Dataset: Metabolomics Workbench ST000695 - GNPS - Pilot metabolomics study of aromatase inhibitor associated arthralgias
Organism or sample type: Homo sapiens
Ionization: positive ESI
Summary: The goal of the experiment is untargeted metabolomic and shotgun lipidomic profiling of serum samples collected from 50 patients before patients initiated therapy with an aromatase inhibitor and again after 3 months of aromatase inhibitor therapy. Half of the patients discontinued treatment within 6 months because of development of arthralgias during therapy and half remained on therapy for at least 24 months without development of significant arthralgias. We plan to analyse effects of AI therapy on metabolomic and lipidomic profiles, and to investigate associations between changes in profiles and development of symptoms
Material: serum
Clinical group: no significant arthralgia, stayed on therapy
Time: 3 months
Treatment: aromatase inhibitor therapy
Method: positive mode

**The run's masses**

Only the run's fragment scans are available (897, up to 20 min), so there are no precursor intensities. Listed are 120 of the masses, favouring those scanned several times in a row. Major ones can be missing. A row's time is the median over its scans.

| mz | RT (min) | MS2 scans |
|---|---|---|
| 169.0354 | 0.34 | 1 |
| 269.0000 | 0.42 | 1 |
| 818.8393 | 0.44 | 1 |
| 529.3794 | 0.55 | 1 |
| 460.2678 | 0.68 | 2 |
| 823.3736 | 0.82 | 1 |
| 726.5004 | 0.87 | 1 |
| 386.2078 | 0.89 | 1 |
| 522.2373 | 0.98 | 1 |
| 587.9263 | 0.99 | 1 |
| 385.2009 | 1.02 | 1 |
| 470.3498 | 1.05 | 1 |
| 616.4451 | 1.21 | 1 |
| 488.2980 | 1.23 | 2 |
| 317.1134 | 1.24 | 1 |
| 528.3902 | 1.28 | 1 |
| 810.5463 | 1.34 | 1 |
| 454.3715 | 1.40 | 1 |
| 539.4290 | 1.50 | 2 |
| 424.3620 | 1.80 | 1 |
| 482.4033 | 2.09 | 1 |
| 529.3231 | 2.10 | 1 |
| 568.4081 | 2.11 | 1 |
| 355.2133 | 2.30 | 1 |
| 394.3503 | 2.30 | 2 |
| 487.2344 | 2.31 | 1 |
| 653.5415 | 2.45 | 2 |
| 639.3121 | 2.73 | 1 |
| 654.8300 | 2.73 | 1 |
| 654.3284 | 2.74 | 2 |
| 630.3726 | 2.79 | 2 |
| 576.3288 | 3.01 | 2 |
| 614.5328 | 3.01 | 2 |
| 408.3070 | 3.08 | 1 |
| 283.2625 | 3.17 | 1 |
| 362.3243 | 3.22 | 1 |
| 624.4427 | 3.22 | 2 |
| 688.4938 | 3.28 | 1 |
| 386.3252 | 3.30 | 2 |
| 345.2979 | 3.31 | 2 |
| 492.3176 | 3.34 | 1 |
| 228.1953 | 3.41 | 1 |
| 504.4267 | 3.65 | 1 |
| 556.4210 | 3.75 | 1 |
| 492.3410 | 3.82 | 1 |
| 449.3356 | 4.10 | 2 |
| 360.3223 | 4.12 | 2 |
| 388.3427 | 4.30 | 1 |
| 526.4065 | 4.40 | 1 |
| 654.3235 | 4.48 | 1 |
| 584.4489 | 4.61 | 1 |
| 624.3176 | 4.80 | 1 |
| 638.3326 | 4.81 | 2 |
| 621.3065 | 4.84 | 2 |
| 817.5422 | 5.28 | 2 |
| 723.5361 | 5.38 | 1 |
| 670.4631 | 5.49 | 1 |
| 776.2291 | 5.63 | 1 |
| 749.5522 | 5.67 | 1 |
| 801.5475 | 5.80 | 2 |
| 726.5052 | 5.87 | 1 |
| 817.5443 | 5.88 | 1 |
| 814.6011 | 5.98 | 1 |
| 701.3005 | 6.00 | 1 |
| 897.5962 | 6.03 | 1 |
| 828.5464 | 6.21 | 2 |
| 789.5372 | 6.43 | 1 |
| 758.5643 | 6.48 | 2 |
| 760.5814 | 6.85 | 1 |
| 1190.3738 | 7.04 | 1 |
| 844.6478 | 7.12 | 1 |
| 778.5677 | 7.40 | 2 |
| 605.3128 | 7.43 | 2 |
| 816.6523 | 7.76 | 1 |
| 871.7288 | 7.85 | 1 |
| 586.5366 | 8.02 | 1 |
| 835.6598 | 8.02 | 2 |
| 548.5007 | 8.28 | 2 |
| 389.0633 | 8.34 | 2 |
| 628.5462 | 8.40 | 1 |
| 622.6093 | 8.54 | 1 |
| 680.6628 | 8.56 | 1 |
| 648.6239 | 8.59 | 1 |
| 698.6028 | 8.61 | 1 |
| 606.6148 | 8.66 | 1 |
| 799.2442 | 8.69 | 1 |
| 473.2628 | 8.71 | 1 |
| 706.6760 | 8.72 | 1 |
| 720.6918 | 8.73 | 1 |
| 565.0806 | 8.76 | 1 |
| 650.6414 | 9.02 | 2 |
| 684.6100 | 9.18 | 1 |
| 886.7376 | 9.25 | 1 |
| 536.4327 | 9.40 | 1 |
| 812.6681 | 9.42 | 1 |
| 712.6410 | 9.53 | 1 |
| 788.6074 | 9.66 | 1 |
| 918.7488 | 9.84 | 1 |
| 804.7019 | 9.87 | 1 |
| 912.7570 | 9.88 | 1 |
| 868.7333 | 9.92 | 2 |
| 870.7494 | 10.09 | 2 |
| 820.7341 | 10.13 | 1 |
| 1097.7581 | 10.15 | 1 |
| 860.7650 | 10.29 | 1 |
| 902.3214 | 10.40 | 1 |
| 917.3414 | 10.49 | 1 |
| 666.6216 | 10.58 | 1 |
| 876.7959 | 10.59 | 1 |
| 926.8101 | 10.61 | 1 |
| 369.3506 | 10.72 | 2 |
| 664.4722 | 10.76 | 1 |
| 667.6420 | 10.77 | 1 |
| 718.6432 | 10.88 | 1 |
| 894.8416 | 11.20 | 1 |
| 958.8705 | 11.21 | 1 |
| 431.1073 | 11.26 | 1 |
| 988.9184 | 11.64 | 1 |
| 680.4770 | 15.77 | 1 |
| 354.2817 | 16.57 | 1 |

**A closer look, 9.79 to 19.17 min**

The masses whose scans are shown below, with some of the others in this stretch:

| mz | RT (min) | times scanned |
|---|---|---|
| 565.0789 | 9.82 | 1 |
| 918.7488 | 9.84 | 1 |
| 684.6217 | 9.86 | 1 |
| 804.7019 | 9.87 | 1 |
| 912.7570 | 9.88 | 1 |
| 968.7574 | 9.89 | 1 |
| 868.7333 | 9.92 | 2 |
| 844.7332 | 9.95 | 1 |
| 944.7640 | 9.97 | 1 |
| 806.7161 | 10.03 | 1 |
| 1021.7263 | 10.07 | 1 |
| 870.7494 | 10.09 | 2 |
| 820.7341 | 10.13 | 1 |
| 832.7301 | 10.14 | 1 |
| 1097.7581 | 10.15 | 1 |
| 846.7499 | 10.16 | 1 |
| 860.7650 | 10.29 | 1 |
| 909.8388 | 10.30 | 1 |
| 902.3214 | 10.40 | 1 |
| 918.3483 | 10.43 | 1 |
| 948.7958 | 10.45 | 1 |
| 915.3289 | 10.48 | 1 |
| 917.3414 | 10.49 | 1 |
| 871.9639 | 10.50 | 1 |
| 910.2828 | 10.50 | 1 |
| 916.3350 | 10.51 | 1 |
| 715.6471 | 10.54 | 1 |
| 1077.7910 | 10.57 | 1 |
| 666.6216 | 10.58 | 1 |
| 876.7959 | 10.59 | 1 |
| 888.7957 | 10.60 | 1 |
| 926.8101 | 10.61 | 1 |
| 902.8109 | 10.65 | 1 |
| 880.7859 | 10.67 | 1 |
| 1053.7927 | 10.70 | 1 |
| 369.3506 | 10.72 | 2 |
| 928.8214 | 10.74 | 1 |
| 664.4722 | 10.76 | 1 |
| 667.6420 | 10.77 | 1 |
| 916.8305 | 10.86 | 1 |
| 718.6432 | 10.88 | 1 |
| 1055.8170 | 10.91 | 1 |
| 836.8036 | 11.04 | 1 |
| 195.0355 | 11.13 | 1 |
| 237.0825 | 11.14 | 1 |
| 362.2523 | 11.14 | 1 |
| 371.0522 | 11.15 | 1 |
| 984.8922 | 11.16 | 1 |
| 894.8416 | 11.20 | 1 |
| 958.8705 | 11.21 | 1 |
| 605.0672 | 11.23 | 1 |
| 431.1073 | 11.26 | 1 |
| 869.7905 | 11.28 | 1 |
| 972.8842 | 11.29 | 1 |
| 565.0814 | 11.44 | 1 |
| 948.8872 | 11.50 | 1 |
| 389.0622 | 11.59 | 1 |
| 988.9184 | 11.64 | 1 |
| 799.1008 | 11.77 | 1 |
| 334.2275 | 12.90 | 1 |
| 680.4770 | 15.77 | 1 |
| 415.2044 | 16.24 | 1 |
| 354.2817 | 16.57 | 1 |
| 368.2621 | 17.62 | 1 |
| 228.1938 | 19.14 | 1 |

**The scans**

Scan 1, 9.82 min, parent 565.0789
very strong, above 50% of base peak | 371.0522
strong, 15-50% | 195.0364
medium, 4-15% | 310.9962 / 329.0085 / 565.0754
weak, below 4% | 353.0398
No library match. Formula candidates: C27H22N2O8PS+, score 0.21.

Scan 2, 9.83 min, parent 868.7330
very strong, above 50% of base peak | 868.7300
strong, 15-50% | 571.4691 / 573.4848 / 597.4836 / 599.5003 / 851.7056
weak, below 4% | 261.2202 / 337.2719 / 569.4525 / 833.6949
Precursor ion composition C55H98NO6+; no structure assigned.
Peaks:
  261.2202: C18H29O+
  571.4691: C37H63O4+
  573.4848: C37H65O4+
  599.5003: C39H67O4+
  868.7300: C55H98NO6+ (precursor)

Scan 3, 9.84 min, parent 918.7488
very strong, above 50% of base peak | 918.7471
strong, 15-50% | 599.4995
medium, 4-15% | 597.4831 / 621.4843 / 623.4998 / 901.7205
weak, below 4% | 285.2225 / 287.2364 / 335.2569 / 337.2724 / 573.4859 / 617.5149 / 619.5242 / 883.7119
Level 4: C59H100NO6+.
Peaks:
  285.2225: C20H29O+
  287.2364: C20H31O+
  335.2569: C21H35O3+
  337.2724: C21H37O3+
  573.4859: C37H65O4+
  621.4843: C41H65O4+
  918.7471: C59H100NO6+ (precursor)

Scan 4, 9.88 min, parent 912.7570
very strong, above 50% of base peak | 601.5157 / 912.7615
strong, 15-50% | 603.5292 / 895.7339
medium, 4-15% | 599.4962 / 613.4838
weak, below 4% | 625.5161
Tentative composition C57H102NO7+.
Peaks:
  601.5157: C39H69O4+
  613.4838: C39H65O5+
  895.7339: C57H99O7+
  912.7615: C57H102NO7+ (precursor)

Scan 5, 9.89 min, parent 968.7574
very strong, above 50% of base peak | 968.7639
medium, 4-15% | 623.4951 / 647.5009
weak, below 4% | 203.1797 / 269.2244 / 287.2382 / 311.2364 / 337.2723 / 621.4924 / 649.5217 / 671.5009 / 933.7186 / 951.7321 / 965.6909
Composition C63H102NO6+; not identified further. Class: Glycerolipids.
Peaks:
  203.1797: C15H23+
  287.2382: C20H31O+
  337.2723: C21H37O3+
  623.4951: C40H65NO4+•
  647.5009: C43H67O4+
  649.5217: C43H69O4+
  671.5009: C45H67O4+
  968.7639: C63H102NO6+ (precursor)

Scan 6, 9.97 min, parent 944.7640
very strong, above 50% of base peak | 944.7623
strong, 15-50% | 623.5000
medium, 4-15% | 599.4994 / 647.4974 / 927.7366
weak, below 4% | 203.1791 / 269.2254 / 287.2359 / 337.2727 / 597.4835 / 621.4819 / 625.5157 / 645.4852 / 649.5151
Level 4: C61H102NO6+.
Peaks:
  203.1791: C15H23+
  269.2254: C20H29+
  287.2359: C20H31O+
  337.2727: C21H37O3+
  623.5000: C41H67O4+
  625.5157: C41H69O4+
  645.4852: C43H65O4+
  944.7623: C61H102NO6+ (precursor)

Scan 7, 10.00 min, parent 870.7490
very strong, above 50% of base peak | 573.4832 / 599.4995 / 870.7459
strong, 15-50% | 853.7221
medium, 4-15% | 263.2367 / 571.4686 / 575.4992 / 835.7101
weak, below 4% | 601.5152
Level 4: C55H100NO6+.
Peaks:
  263.2367: C18H31O+
  870.7459: C55H100NO6+ (precursor)

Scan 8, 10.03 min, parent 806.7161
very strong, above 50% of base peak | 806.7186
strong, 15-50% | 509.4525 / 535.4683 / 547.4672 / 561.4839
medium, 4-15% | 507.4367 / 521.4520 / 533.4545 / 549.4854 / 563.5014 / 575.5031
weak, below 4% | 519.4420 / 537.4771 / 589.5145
Tentative composition C50H94NO6+. What was isolated is the M+2 isotope of that ion.

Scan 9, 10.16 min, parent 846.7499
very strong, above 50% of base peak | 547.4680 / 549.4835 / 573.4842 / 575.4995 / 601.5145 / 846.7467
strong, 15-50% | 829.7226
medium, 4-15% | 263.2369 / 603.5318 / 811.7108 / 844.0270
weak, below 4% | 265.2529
Level 4: C53H100NO6+.
Peaks:
  263.2369: C18H31O+
  603.5318: C39H71O4+
  846.7467: C53H100NO6+ (precursor)

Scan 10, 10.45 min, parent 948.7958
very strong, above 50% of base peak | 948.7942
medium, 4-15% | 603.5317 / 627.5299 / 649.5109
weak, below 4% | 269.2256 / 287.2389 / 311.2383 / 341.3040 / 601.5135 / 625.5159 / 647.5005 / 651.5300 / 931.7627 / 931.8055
The ion is best explained as C61H106NO6+.
Peaks:
  269.2256: C20H29+
  287.2389: C20H31O+
  311.2383: C22H31O+
  341.3040: C21H41O3+
  603.5317: C39H71O4+
  625.5159: C41H69O4+
  647.5005: C43H67O4+
  649.5109: C42H67NO4+•
  948.7942: C61H106NO6+ (precursor)

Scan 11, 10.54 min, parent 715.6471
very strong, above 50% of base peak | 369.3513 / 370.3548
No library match. Formula candidates: C42H87N2O6+, score 0.25.

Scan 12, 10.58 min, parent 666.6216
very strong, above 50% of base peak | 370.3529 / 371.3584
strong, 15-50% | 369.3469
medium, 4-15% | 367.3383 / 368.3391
Tentative composition C46H81O2+. What was isolated is the M+1 isotope of that ion.

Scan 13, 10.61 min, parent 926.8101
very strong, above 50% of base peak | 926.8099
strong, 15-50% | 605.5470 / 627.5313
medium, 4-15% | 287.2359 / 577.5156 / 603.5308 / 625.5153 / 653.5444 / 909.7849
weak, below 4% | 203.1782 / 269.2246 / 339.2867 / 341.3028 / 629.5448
Tentative composition C59H106NO6+. What was isolated is the M+2 isotope of that ion.

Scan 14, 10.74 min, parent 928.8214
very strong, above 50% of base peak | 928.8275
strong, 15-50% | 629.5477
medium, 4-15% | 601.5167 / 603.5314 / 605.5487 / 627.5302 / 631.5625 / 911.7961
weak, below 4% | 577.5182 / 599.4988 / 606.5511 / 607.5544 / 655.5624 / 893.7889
Ion C59H110NO6+, likely [M+NH4]+ of C59H106O6; structure open. Class: Glycerolipids.
Peaks:
  577.5182: C37H69O4+
  601.5167: C39H69O4+
  603.5314: C39H71O4+
  605.5487: C39H73O4+
  629.5477: C41H73O4+
  631.5625: C41H75O4+
  655.5624: C43H75O4+
  928.8275: C59H110NO6+ (precursor)

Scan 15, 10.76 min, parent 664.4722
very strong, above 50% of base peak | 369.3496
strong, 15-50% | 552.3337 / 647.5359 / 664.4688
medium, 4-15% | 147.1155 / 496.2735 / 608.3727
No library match. Formula candidates: C38H66NO8+, score 0.09.

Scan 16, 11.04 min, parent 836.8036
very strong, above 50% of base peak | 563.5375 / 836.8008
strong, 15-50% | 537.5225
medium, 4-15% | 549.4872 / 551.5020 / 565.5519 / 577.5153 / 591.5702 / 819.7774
TG O-50:1, C53H102O5, [M+NH4]+ (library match).
Peaks:
  537.5225: C35H69O3+
  551.5020: C35H67O4+
  563.5375: C37H71O3+
  836.8008: C53H106NO5+ (precursor)

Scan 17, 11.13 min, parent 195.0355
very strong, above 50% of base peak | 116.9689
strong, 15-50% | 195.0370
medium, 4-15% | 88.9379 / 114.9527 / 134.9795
Reads as inorganic or metal-containing ion.

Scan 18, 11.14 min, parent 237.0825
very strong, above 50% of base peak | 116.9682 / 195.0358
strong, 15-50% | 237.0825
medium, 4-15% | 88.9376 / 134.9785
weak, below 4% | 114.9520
Reads as inorganic or metal-containing ion.

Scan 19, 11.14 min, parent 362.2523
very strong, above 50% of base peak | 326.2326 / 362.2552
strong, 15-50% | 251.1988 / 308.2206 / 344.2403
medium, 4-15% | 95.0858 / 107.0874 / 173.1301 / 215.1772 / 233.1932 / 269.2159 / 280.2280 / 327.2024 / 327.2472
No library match. Formula candidates: C18H36NO6+, score 0.85. If right, neutral C18H35NO6, [M+H]+. Under C18H36NO6+: assigned ions: 326.2326 C18H32NO4+, 280.2280 C17H30NO2+, 95.0858 C7H11+. Mass differences fit 2 H2O to 326.2326.

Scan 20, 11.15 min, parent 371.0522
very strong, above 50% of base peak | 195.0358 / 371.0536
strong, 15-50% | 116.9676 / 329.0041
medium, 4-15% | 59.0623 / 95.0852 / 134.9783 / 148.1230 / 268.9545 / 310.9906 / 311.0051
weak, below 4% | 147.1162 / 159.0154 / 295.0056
Reads as metal adduct ion.

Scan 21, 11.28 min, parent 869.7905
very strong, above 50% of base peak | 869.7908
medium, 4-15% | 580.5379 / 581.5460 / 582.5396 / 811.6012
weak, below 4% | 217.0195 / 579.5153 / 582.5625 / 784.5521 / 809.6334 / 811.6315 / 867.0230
Composition C55H106NaO5+; not identified further. This ion alone may not settle the call.

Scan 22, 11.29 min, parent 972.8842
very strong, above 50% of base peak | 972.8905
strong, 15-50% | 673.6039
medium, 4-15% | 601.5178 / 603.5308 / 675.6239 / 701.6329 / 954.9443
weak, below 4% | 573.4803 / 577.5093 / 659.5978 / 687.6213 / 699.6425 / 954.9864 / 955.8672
Composition C62H118NO6+; not identified further. Class: Glycerolipids.
Peaks:
  601.5178: C39H69O4+
  659.5978: C43H79O4+
  673.6039: C43H79NO4+•
  687.6213: C44H81NO4+•
  701.6329: C45H83NO4+•
  955.8672: C62H115O6+
  972.8905: C62H118NO6+ (precursor)

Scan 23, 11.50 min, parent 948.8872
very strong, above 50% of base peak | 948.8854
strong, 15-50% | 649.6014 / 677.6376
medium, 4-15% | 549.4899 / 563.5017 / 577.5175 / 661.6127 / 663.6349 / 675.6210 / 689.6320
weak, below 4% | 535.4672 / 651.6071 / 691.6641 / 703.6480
Precursor ion composition C60H118NO6+; no structure assigned.
Peaks:
  549.4899: C35H65O4+
  563.5017: C36H67O4+
  577.5175: C37H69O4+
  661.6127: C43H81O4+
  675.6210: C43H81NO4+•
  689.6320: C44H83NO4+•
  691.6641: C45H87O4+
  703.6480: C45H85NO4+•

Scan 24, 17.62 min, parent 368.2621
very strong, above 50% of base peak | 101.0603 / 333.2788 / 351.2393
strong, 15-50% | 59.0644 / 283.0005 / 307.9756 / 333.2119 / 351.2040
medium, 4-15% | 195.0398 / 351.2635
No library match. Formula: undetermined. Mass differences fit NH3 to 351.2393. By mass alone: 101.0603 C5H9O2+.

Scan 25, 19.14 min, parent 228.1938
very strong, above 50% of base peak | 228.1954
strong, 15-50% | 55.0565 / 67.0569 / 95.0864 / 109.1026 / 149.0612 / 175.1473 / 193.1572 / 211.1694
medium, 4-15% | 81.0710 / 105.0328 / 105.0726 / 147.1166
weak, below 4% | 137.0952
Composition C13H26NO2+; not identified further.

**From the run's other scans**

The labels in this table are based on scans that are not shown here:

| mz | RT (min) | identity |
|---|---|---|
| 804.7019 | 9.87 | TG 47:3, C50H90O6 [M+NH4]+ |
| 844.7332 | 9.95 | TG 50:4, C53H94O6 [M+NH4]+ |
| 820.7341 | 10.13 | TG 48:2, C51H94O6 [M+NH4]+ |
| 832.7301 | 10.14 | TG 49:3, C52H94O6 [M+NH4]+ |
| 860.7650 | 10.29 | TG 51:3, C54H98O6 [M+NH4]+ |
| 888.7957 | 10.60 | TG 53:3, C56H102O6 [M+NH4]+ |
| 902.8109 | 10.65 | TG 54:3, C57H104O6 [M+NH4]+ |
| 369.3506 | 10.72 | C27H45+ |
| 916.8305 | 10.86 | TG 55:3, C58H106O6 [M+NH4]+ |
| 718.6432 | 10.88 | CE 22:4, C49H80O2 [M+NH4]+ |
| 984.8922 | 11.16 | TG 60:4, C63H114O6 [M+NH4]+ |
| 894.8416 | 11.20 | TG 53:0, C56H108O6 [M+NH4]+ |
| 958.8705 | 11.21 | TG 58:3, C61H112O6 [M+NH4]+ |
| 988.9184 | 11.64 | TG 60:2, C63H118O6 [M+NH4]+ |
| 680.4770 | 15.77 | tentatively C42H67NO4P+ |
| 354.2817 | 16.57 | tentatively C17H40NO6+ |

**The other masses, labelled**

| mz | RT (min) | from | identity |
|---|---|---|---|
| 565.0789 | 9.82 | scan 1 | no label |
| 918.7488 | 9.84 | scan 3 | C59H100NO6+ |
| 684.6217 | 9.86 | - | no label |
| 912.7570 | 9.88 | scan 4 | tentatively C57H102NO7+ |
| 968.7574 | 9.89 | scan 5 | C63H102NO6+ |
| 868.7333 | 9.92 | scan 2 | C55H98NO6+ |
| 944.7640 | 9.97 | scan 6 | C61H102NO6+ |
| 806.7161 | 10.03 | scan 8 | perhaps an isotope peak of C50H94NO6+ |
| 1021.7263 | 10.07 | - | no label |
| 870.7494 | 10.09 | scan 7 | C55H100NO6+ |
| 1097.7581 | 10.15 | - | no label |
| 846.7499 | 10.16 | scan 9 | C53H100NO6+ |
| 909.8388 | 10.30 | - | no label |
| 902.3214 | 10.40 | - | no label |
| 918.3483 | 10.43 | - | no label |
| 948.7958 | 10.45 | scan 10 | C61H106NO6+ |
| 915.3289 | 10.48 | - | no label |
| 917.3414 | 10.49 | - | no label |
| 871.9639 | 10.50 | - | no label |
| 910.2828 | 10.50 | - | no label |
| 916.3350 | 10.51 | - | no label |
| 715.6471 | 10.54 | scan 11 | no label |
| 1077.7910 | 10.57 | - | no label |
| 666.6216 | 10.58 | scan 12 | perhaps an isotope peak of C46H81O2+ |
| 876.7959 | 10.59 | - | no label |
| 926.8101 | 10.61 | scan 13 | perhaps an isotope peak of C59H106NO6+ |
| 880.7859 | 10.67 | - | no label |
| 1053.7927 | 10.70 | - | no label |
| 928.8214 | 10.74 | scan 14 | probably C59H106O6 [M+NH4]+ |
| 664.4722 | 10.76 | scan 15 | no label |
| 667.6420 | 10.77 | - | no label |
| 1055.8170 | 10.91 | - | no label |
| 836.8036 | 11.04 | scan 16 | putatively TG O-50:1, C53H102O5 [M+NH4]+ |
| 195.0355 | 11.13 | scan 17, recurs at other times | probably an inorganic or metal-containing ion (perhaps background, or a peak's tail) |
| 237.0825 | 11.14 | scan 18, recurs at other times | probably an inorganic or metal-containing ion (perhaps background, or a peak's tail) |
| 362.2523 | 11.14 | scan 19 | no label |
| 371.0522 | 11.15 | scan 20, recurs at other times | probably a metal adduct ion (perhaps background, or a peak's tail) |
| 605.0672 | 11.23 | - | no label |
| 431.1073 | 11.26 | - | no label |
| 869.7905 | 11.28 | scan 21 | probably C55H106NaO5+ |
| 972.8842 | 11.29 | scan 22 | C62H118NO6+ |
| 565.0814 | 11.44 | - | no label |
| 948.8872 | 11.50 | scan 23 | C60H118NO6+ |
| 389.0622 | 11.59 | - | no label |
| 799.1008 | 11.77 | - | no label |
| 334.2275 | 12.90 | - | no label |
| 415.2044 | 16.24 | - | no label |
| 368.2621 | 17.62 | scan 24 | no label |
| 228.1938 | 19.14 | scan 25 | probably C13H26NO2+ |